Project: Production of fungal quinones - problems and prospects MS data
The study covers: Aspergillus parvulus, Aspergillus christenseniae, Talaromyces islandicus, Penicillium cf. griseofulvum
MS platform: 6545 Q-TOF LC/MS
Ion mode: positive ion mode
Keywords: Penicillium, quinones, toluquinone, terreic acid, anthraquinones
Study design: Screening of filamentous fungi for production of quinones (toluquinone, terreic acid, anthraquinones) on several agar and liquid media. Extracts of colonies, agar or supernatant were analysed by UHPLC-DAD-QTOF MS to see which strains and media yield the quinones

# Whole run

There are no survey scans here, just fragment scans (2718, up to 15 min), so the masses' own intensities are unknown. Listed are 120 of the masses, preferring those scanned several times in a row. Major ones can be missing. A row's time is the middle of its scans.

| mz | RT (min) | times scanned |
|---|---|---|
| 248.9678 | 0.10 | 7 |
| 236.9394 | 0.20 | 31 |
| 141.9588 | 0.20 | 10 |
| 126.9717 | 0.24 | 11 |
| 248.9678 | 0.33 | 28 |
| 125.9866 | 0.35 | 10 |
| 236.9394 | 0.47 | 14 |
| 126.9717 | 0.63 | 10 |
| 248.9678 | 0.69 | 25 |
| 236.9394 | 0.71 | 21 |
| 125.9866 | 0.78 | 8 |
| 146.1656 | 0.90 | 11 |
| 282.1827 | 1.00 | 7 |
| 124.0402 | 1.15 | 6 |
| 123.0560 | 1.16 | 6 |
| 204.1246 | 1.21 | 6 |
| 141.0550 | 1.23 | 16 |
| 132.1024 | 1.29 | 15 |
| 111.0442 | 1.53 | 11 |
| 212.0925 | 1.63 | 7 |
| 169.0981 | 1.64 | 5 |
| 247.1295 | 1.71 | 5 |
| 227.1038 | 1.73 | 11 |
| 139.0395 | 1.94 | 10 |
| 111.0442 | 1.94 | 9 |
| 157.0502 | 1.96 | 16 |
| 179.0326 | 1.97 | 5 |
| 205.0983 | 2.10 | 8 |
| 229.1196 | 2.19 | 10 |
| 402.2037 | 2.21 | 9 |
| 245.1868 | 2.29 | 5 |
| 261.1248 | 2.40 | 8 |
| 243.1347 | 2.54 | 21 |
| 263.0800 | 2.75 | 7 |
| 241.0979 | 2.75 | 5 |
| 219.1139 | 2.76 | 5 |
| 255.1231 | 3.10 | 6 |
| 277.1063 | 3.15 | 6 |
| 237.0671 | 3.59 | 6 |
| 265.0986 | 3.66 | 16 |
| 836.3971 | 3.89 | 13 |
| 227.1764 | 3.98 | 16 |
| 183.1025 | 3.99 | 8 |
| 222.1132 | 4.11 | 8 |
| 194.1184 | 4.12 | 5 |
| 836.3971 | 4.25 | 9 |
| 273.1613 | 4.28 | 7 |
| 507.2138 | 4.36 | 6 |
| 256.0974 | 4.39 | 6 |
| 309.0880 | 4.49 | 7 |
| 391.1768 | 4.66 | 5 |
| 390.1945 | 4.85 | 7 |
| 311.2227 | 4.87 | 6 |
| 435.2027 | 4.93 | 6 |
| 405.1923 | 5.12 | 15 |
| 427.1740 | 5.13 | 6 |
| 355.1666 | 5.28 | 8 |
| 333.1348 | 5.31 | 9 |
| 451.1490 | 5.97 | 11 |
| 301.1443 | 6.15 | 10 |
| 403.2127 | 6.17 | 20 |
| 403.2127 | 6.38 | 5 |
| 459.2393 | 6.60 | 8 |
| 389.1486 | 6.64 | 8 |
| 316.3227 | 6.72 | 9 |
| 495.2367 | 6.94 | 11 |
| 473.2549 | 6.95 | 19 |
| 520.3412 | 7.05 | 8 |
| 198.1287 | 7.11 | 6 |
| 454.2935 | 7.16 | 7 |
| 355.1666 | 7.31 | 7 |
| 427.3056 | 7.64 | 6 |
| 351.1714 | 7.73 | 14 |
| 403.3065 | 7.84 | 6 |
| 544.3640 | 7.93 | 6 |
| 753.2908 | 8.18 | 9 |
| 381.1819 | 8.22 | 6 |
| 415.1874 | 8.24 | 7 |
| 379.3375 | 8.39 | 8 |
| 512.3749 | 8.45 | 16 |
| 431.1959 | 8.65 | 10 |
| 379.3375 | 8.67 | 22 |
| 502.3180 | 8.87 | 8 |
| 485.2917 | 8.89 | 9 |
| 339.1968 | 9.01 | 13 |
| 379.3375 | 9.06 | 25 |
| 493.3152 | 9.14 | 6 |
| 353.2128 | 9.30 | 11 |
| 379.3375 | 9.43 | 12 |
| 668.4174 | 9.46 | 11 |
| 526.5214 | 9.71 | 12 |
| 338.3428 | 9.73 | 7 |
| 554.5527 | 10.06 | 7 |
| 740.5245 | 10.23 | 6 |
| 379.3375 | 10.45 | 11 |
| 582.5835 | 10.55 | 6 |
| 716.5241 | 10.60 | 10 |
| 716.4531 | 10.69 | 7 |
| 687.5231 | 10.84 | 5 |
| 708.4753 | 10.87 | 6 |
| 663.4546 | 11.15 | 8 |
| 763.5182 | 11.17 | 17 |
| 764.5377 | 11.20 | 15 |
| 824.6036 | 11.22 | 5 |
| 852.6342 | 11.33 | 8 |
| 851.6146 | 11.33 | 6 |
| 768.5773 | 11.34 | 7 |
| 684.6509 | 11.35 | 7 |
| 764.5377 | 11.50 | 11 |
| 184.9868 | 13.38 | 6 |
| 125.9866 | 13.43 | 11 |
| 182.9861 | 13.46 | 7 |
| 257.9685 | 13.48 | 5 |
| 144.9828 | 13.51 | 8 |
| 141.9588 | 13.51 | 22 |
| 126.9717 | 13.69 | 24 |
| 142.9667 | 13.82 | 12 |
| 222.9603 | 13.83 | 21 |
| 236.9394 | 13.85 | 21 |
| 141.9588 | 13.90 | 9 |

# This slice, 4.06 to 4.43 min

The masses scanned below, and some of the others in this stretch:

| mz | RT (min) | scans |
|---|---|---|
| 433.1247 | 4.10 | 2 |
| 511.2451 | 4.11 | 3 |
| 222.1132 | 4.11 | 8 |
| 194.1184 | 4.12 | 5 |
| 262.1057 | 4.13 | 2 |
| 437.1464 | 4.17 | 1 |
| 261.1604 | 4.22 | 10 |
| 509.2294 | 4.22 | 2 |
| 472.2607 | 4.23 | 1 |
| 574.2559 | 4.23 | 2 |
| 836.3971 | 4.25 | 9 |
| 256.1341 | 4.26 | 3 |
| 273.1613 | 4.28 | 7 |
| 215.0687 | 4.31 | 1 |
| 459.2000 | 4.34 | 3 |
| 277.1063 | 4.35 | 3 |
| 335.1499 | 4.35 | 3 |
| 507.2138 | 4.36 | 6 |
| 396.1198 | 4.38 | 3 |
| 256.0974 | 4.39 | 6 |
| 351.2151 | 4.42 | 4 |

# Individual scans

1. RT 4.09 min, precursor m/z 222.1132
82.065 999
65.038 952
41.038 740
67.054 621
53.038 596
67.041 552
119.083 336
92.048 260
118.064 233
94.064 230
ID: Likely formula C12H15NO3 ([M+H]+, ion C12H16NO3+). Confidence 0.92.
Peak assignments: 41.038: C3H5+; 53.038: C4H5+; 65.038: C5H5+; 67.054: C5H7+; 82.065: C5H8N+; 92.048: C6H6N+; 94.064: C6H8N+; 118.064: C8H8N+

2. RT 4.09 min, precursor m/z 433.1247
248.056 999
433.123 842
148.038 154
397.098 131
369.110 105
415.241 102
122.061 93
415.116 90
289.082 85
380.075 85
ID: Likely formula C20H20N2O9 ([M+H]+, ion C20H21N2O9+). A better scan would help confirm this. Confidence 0.81.
Chance of each structure for C20H20N2O9 [M+H]+: 0.07 Trichodermamide A, COc1ccc2cc(NC(=O)C3=NOC4C(O)C=CC(O)C4(O)C3)c(=O)oc2c1OC; 0.06 COc1ccc2cc(OC(=O)C3=NOC4C(O)C=CC(O)C4(O)C3)c(=O)[nH]c2c1OC; 0.87 something else
Peak assignments: 148.038: C8H6NO2+; 248.056: C12H10NO5+; 289.082: C14H13N2O5+; 380.075: C20H14NO7+ (2 H2O + NH3 lost); 433.123: C20H21N2O9+ precursor

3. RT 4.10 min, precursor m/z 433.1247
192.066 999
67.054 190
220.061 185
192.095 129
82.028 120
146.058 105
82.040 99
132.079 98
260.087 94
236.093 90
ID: Tentatively Trichodermamide A, COc1ccc2cc(NC(=O)C3=NOC4C(O)C=CC(O)C4(O)C3)c(=O)oc2c1OC (C20H20N2O9, [M+H]+). Confidence 0.51. Class: Coumarins and derivatives.
Chance of each structure for C20H20N2O9 [M+H]+: 0.51 Trichodermamide A, COc1ccc2cc(NC(=O)C3=NOC4C(O)C=CC(O)C4(O)C3)c(=O)oc2c1OC; 0.49 something else
Peak assignments: 67.054: C5H7+; 82.028: C4H4NO+; 146.058: C9H8NO+; 192.066: C10H10NO3+; 220.061: C11H10NO4+

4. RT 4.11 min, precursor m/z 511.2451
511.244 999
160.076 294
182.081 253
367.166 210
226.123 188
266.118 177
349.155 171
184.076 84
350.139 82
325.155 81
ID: Formula candidates: C28H35N2O7+, score 0.30.

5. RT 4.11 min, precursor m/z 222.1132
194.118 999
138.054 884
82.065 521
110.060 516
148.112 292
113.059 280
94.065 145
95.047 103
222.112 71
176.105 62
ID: Likely formula C12H15NO3 ([M+H]+, ion C12H16NO3+). Confidence 0.80.
Peak assignments: 82.065: C5H8N+; 94.065: C6H8N+; 110.060: C6H8NO+; 113.059: C6H9O2+; 138.054: C7H8NO2+ (C5H8O lost); 148.112: C10H14N+ (C2H2O3 lost); 194.118: C11H16NO2+ (CO lost); 222.112: C12H16NO3+ precursor

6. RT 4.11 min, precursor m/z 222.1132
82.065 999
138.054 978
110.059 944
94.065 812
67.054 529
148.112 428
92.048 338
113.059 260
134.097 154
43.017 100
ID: Likely formula C12H15NO3 ([M+H]+, ion C12H16NO3+). Confidence 0.93.
Peak assignments: 43.017: C2H3O+; 67.054: C5H7+; 82.065: C5H8N+; 92.048: C6H6N+; 94.065: C6H8N+; 110.059: C6H8NO+; 113.059: C6H9O2+; 134.097: C9H12N+ (C3H4O3 lost); 138.054: C7H8NO2+ (C5H8O lost); 148.112: C10H14N+ (C2H2O3 lost)

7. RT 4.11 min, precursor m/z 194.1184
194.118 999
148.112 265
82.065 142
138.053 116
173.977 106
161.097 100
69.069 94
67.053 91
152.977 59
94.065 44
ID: Composition C11H16NO2+; not identified further. May be an in-source fragment. Confidence 0.97.
Peak assignments: 67.053: C5H7+; 69.069: C5H9+; 82.065: C5H8N+; 94.065: C6H8N+; 148.112: C10H14N+ (CH2O2 lost); 194.118: C11H16NO2+ precursor

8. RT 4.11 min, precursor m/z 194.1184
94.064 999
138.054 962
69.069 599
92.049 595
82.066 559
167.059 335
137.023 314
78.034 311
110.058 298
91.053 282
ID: Composition C11H16NO2+; not identified further. Confidence 0.99.
Peak assignments: 69.069: C5H9+; 78.034: C5H4N+; 82.066: C5H8N+; 91.053: C7H7+; 92.049: C6H6N+; 94.064: C6H8N+; 138.054: C7H8NO2+ (C4H8 lost)

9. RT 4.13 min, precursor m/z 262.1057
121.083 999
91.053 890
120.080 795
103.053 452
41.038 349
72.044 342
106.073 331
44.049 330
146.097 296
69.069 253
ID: Likely formula C12H17NO4 ([M+Na]+, ion C12H17NNaO4+). A better scan would help confirm this. Confidence 0.75.
Peak assignments: 41.038: C3H5+; 44.049: C2H6N+; 69.069: C5H9+; 72.044: C3H6NO+; 91.053: C7H7+; 103.053: C8H7+; 120.080: C8H10N+; 146.097: C10H12N+

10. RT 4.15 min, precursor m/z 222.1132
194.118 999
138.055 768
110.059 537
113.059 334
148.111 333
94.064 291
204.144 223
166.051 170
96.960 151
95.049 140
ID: Likely formula C12H15NO3 ([M+H]+, ion C12H16NO3+). Confidence 0.76.
Chance of each structure for C12H15NO3 [M+H]+: 0.42 CCC(C)C1C(=O)OCc2ccc(C=O)n21; 0.03 Cc1ccc(C=O)n1C1C(=O)OC(C)C1C (in silico); 0.55 something else
Peak assignments: 94.064: C6H8N+; 95.049: C6H7O+; 110.059: C6H8NO+; 113.059: C6H9O2+; 138.055: C7H8NO2+ (C5H8O lost); 148.111: C10H14N+ (C2H2O3 lost); 194.118: C11H16NO2+ (CO lost)

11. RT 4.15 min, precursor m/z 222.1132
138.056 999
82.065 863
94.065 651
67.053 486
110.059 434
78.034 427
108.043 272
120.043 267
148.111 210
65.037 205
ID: Likely formula C12H15NO3 ([M+H]+, ion C12H16NO3+). Confidence 0.91.
Peak assignments: 67.053: C5H7+; 78.034: C5H4N+; 82.065: C5H8N+; 94.065: C6H8N+; 110.059: C6H8NO+; 148.111: C10H14N+ (C2H2O3 lost)

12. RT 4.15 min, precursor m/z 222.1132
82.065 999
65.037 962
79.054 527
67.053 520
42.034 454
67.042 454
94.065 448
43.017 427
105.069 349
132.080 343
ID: Likely formula C12H15NO3 ([M+H]+, ion C12H16NO3+). Confidence 0.97.
Chance of each structure for C12H15NO3 [M+H]+: 0.19 Metaxalone, Cc1cc(C)cc(OCC2CN=C(O)O2)c1; 0.05 Cc1c(C(=O)O)[nH]c2c1C(=O)CC(C)(C)C2; 0.04 CC(C)=Cc1noc2c1C(=O)OC(C)(C)C2; 0.72 something else
Peak assignments: 42.034: C2H4N+; 43.017: C2H3O+; 67.053: C5H7+; 79.054: C6H7+; 82.065: C5H8N+; 94.065: C6H8N+; 105.069: C8H9+; 132.080: C9H10N+ (C3H6O3 lost)

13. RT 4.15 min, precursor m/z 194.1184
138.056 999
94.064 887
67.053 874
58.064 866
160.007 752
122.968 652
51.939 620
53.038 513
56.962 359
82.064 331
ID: Composition C11H16NO2+; not identified further. May be an in-source fragment.

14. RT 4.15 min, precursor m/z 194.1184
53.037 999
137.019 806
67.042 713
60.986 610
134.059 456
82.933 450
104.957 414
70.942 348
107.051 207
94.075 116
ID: Likely formula C11H15NO2 ([M+H]+, ion C11H16NO2+). Much of the strong signal is not assigned to this ion.

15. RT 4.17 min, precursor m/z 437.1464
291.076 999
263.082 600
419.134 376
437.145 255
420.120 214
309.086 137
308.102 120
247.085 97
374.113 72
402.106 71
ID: Tentative composition C22H21N4O6+. Confidence 0.72.
Chance of each structure for C22H20N4O6 [M+H]+: 0.08 NC(=O)CCC(NC(=O)c1cc2c([nH]c3ccccc32)c(-c2ccc(CO)o2)n1)C(=O)O (in silico); 0.08 NC(=O)CCC(NC(=O)CN1C(=O)c2ccccc2N2C(=O)c3ccccc3C12)C(=O)O (in silico); 0.84 something else
Peak assignments: 247.085: C16H11N2O+; 263.082: C16H11N2O2+; 291.076: C17H11N2O3+; 308.102: C17H14N3O3+; 309.086: C17H13N2O4+; 374.113: C21H16N3O4+ (CH5NO2 lost); 402.106: C22H16N3O5+ (H2O + NH3 lost); 419.134: C22H19N4O5+ (H2O lost); 420.120: C22H18N3O6+ (NH3 lost); 437.145: C22H21N4O6+ precursor

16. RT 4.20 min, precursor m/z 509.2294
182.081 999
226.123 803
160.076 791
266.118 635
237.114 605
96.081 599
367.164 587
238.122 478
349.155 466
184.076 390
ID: Small ions: 96.081 C6H10N+.

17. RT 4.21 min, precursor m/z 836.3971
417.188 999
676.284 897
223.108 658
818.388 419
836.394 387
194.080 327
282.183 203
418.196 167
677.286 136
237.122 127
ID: Unassigned.

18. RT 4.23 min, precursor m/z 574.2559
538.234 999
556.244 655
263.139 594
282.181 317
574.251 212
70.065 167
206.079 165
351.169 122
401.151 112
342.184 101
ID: Formula candidates: C32H36N3O7+, score 0.26. Neutral losses: H2O to 556.244. Small ions: 70.065 C4H8N+.

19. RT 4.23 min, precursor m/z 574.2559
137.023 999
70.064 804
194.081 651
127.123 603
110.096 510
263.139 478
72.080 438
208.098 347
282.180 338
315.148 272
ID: Small ions: 127.123 C7H15N2+, 110.096 C7H12N+, 72.080 C4H10N+, 70.064 C4H8N+.

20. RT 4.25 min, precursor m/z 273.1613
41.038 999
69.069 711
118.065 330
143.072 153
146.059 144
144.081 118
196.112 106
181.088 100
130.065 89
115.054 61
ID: Composition C16H21N2O2+; not identified further. Confidence 0.91.
Chance of each structure for C16H20N2O2 [M+H]+: 0.04 2-amino-3-[1-(3-methylbut-2-enyl)indol-3-yl]propanoic acid, CC(C)=CCn1cc(CC(N)C(=O)O)c2ccccc21; 0.04 R-n-dmat, C=CC(C)(C)n1cc(CC(N)C(=O)O)c2ccccc21; 0.04 CC(C)=CCc1cccc2[nH]cc(CC(N)C(=O)O)c12; 0.88 something else
Peak assignments: 41.038: C3H5+; 69.069: C5H9+; 115.054: C9H7+; 118.065: C8H8N+; 130.065: C9H8N+; 143.072: C10H9N+•; 144.081: C10H10N+; 146.059: C9H8NO+; 181.088: C13H11N+•; 196.112: C14H14N+ (C2H7NO2 lost)

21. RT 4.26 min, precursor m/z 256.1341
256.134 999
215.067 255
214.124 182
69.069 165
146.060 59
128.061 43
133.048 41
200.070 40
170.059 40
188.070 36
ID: Tentative composition C16H18NO2+. A better scan would help confirm this.

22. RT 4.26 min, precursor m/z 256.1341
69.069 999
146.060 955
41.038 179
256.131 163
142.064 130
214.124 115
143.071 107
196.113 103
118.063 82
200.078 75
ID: Likely formula C16H17NO2 ([M+H]+, ion C16H18NO2+). Confidence 0.81. Class: Indoles and derivatives.
Chance of each structure for C16H17NO2 [M+H]+: 0.08 3-acetonylidene-7-prenylindolin-2-one, CC(=O)C=C1C(=O)Nc2c(CC=C(C)C)cccc21; 0.07 3-[1-(3-methylbut-2-enyl)indol-3-yl]prop-2-enoic acid, CC(C)=CCn1cc(C=CC(=O)O)c2ccccc21; 0.85 something else
Peak assignments: 41.038: C3H5+; 69.069: C5H9+; 142.064: C10H8N+; 143.071: C10H9N+•; 146.060: C9H8NO+; 196.113: C14H14N+ (C2H4O2 lost); 256.131: C16H18NO2+ precursor

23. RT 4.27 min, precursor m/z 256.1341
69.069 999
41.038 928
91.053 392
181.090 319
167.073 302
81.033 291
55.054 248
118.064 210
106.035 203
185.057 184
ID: Tentative composition C16H18NO2+. Confidence 0.89.
Peak assignments: 41.038: C3H5+; 55.054: C4H7+; 69.069: C5H9+; 81.033: C5H5O+; 91.053: C7H7+; 167.073: C12H9N+•

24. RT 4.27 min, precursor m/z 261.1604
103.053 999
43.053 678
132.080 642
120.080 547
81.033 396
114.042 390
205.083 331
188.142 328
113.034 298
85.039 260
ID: Tentative composition C15H21N2O2+. Confidence 0.80.
Peak assignments: 43.053: C3H7+; 81.033: C5H5O+; 85.039: C3H5N2O+; 103.053: C8H7+; 113.034: C4H5N2O2+; 120.080: C8H10N+; 132.080: C9H10N+; 188.142: C13H18N+ (C2H3NO2 lost)

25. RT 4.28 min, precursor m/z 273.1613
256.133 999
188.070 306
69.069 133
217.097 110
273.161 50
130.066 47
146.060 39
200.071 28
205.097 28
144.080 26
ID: Comes out with scan 22, and the two masses fit one molecule, C16H17NO2, as [M+H]+ there and [M+NH4]+ here. The ion is then C16H21N2O2+.
Peak assignments: 69.069: C5H9+; 130.066: C9H8N+; 144.080: C10H10N+; 146.060: C9H8NO+; 188.070: C11H10NO2+ (C5H11N lost); 200.071: C12H10NO2+ (C4H11N lost); 256.133: C16H18NO2+ (NH3 lost); 273.161: C16H21N2O2+ precursor

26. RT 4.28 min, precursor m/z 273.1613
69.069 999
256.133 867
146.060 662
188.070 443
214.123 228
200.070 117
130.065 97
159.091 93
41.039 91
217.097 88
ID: Appears at about the same time as scan 22, and the two masses fit one molecule, C16H17NO2, as [M+H]+ there and [M+NH4]+ here. The ion is then C16H21N2O2+.
Chance of each structure for C16H20N2O2 [M+H]+: 0.05 2-amino-3-[1-(3-methylbut-2-enyl)indol-3-yl]propanoic acid, CC(C)=CCn1cc(CC(N)C(=O)O)c2ccccc21; 0.04 CC(C)=CCc1cccc2[nH]cc(CC(N)C(=O)O)c12; 0.03 7-(3-methylbut-2-enyl)-tryptophan, CC(C)=CCc1cccc2c(CC(N)C(=O)O)c[nH]c12; 0.03 R-n-dmat, C=CC(C)(C)n1cc(CC(N)C(=O)O)c2ccccc21; 0.85 something else
Peak assignments: 41.039: C3H5+; 69.069: C5H9+; 130.065: C9H8N+; 146.060: C9H8NO+; 159.091: C10H11N2+; 188.070: C11H10NO2+ (C5H11N lost); 200.070: C12H10NO2+ (C4H11N lost); 214.123: C14H16NO+ (C2H5NO lost); 217.097: C12H13N2O2+ (C4H8 lost); 256.133: C16H18NO2+ (NH3 lost)

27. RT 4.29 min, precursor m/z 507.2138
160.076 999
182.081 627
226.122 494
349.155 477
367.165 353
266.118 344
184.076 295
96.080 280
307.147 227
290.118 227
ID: Small ions: 96.080 C6H10N+.

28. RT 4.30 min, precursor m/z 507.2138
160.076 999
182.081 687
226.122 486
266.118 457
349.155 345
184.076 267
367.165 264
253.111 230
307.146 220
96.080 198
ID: Small ions: 96.080 C6H10N+.

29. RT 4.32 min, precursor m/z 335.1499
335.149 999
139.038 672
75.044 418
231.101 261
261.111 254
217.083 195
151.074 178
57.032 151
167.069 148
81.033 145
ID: [M+H]+ of C18H22O6; a weak lead is Asteltoxin G, COc1cc(=O)oc(C=CC=CC=CC2OCC(C)(O)C2O)c1C or something close to it. Confidence 0.51.
Chance of each structure for C18H22O6 [M+H]+: 0.40 Asteltoxin G, COc1cc(=O)oc(C=CC=CC=CC2OCC(C)(O)C2O)c1C; 0.03 COc1cc(C=CC=CC=CC2OCC(C)(O)C2O)oc(=O)c1C (in silico); 0.57 something else
Peak assignments: 57.032: C3H5O+; 75.044: C3H7O2+; 81.033: C5H5O+; 139.038: C7H7O3+; 151.074: C9H11O2+; 167.069: C9H11O3+; 231.101: C14H15O3+; 261.111: C15H17O4+ (C3H6O2 lost); 335.149: C18H23O6+ precursor

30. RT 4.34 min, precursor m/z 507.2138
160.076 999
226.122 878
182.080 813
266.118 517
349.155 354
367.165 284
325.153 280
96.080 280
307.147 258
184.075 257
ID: Small ions: 96.080 C6H10N+.

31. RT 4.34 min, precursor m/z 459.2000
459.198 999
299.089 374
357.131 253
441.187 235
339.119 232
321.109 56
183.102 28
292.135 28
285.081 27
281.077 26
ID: Tentative composition C23H32NaO8+. Confidence 0.51.
Peak assignments: 183.102: C10H15O3+; 281.077: C15H14NaO4+; 299.089: C15H16NaO5+; 321.109: C20H17O4+; 339.119: C18H20NaO5+; 441.187: C23H30NaO7+ (H2O lost); 459.198: C23H32NaO8+ precursor

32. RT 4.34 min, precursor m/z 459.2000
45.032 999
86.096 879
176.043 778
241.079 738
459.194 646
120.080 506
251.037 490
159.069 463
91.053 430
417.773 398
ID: Small ions: 120.080 C8H10N+, 91.053 C7H7+, 86.096 C5H12N+, 45.032 C2H5O+.

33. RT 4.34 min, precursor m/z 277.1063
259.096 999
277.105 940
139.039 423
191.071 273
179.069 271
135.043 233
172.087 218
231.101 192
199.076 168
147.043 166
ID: Small ions: 139.039 C7H7O3+.

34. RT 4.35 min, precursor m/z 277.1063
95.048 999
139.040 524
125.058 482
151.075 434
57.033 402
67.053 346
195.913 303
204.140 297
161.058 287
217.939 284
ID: Small ions: 67.053 C5H7+, 57.033 C3H5O+.

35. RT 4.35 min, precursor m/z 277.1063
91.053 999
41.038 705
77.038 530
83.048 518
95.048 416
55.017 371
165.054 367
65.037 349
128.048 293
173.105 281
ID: Small ions: 91.053 C7H7+, 77.038 C6H5+, 55.017 C3H3O+, 41.038 C3H5+.

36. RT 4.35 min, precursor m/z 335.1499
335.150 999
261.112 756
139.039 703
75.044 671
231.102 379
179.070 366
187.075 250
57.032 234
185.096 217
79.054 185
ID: Formula candidates: C18H23O6+, score 0.78. Top candidate: [M+H]+ of C18H22O6. Assuming C18H23O6+: peaks explained: 261.112 C15H17O4+, 231.102 C14H15O3+, 187.075 C12H11O2+, 185.096 C13H13O+, 179.070 C10H11O3+, 139.039 C7H7O3+, 79.054 C6H7+, 75.044 C3H7O2+, 57.032 C3H5O+.

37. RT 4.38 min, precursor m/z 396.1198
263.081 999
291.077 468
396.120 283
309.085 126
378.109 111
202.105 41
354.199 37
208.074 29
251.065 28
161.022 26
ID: Formula candidates: C16H24NNaO7P+, score 0.59. Top candidate: [M+Na]+ of C16H24NO7P. Assuming C16H24NNaO7P+: fragment formulas: 378.109 C16H22NNaO6P+, 202.105 C7H17NNaO4+.

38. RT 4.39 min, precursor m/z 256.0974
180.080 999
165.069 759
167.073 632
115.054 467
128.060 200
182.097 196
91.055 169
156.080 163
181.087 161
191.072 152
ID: Likely formula C15H13NO3 ([M+H]+, ion C15H14NO3+). Confidence 0.99.
Chance of each structure for C15H13NO3 [M+H]+: 0.48 Amfenac, Nc1c(CC(=O)O)cccc1C(=O)c1ccccc1; 0.09 O=Cc1ccc2n1C(Cc1ccccc1)C(=O)OC2; 0.04 3-(2-phenylethyl)-4H-furo[3,2-b]pyrrole-5-carboxylic acid, O=C(O)c1cc2occ(CCc3ccccc3)c2[nH]1; 0.03 O=C(O)Cc1cc2c([nH]1)C(=O)c1ccccc1CC2; 0.36 something else
Peak assignments: 115.054: C9H7+; 156.080: C11H10N+; 165.069: C13H9+ (C2H5NO3 lost); 167.073: C12H9N+•; 180.080: C13H10N+ (C2H4O3 lost); 181.087: C13H11N+•; 191.072: C14H9N+•

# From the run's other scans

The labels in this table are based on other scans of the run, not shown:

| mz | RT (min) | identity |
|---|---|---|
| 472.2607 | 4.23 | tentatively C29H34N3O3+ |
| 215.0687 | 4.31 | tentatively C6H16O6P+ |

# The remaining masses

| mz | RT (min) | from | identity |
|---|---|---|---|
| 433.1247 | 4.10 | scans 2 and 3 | tentatively Trichodermamide A, C20H20N2O9 [M+H]+ |
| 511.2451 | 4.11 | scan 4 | unknown |
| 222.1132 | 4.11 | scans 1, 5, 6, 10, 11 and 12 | probably C12H15NO3 [M+H]+ |
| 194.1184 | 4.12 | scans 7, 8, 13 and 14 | probably C11H15NO2 [M+H]+ (the spectrum may be mixed) |
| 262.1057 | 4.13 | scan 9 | probably C12H17NO4 [M+Na]+ |
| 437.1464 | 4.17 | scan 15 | tentatively C22H21N4O6+ |
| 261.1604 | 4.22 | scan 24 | tentatively C15H21N2O2+ |
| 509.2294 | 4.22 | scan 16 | unknown |
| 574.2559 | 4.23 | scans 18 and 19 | unknown |
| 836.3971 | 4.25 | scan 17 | unknown |
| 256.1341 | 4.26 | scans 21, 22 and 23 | probably C16H17NO2 [M+H]+ |
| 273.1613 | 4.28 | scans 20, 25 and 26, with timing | probably [M+NH4]+ of the molecule that gives 256.1341 (C16H17NO2) |
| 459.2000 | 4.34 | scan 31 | tentatively C23H32NaO8+ |
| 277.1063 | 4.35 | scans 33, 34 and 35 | unknown |
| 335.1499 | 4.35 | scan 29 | tentatively Asteltoxin G or an isomer, C18H22O6 [M+H]+ |
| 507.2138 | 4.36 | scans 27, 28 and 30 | unknown |
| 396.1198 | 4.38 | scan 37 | unknown |
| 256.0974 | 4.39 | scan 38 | probably C15H13NO3 [M+H]+ |
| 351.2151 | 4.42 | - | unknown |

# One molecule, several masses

- At 4.26 min, 2 masses probably come from one molecule, C16H17NO2: 256.1341 [M+H]+ and 273.1613 [M+NH4]+.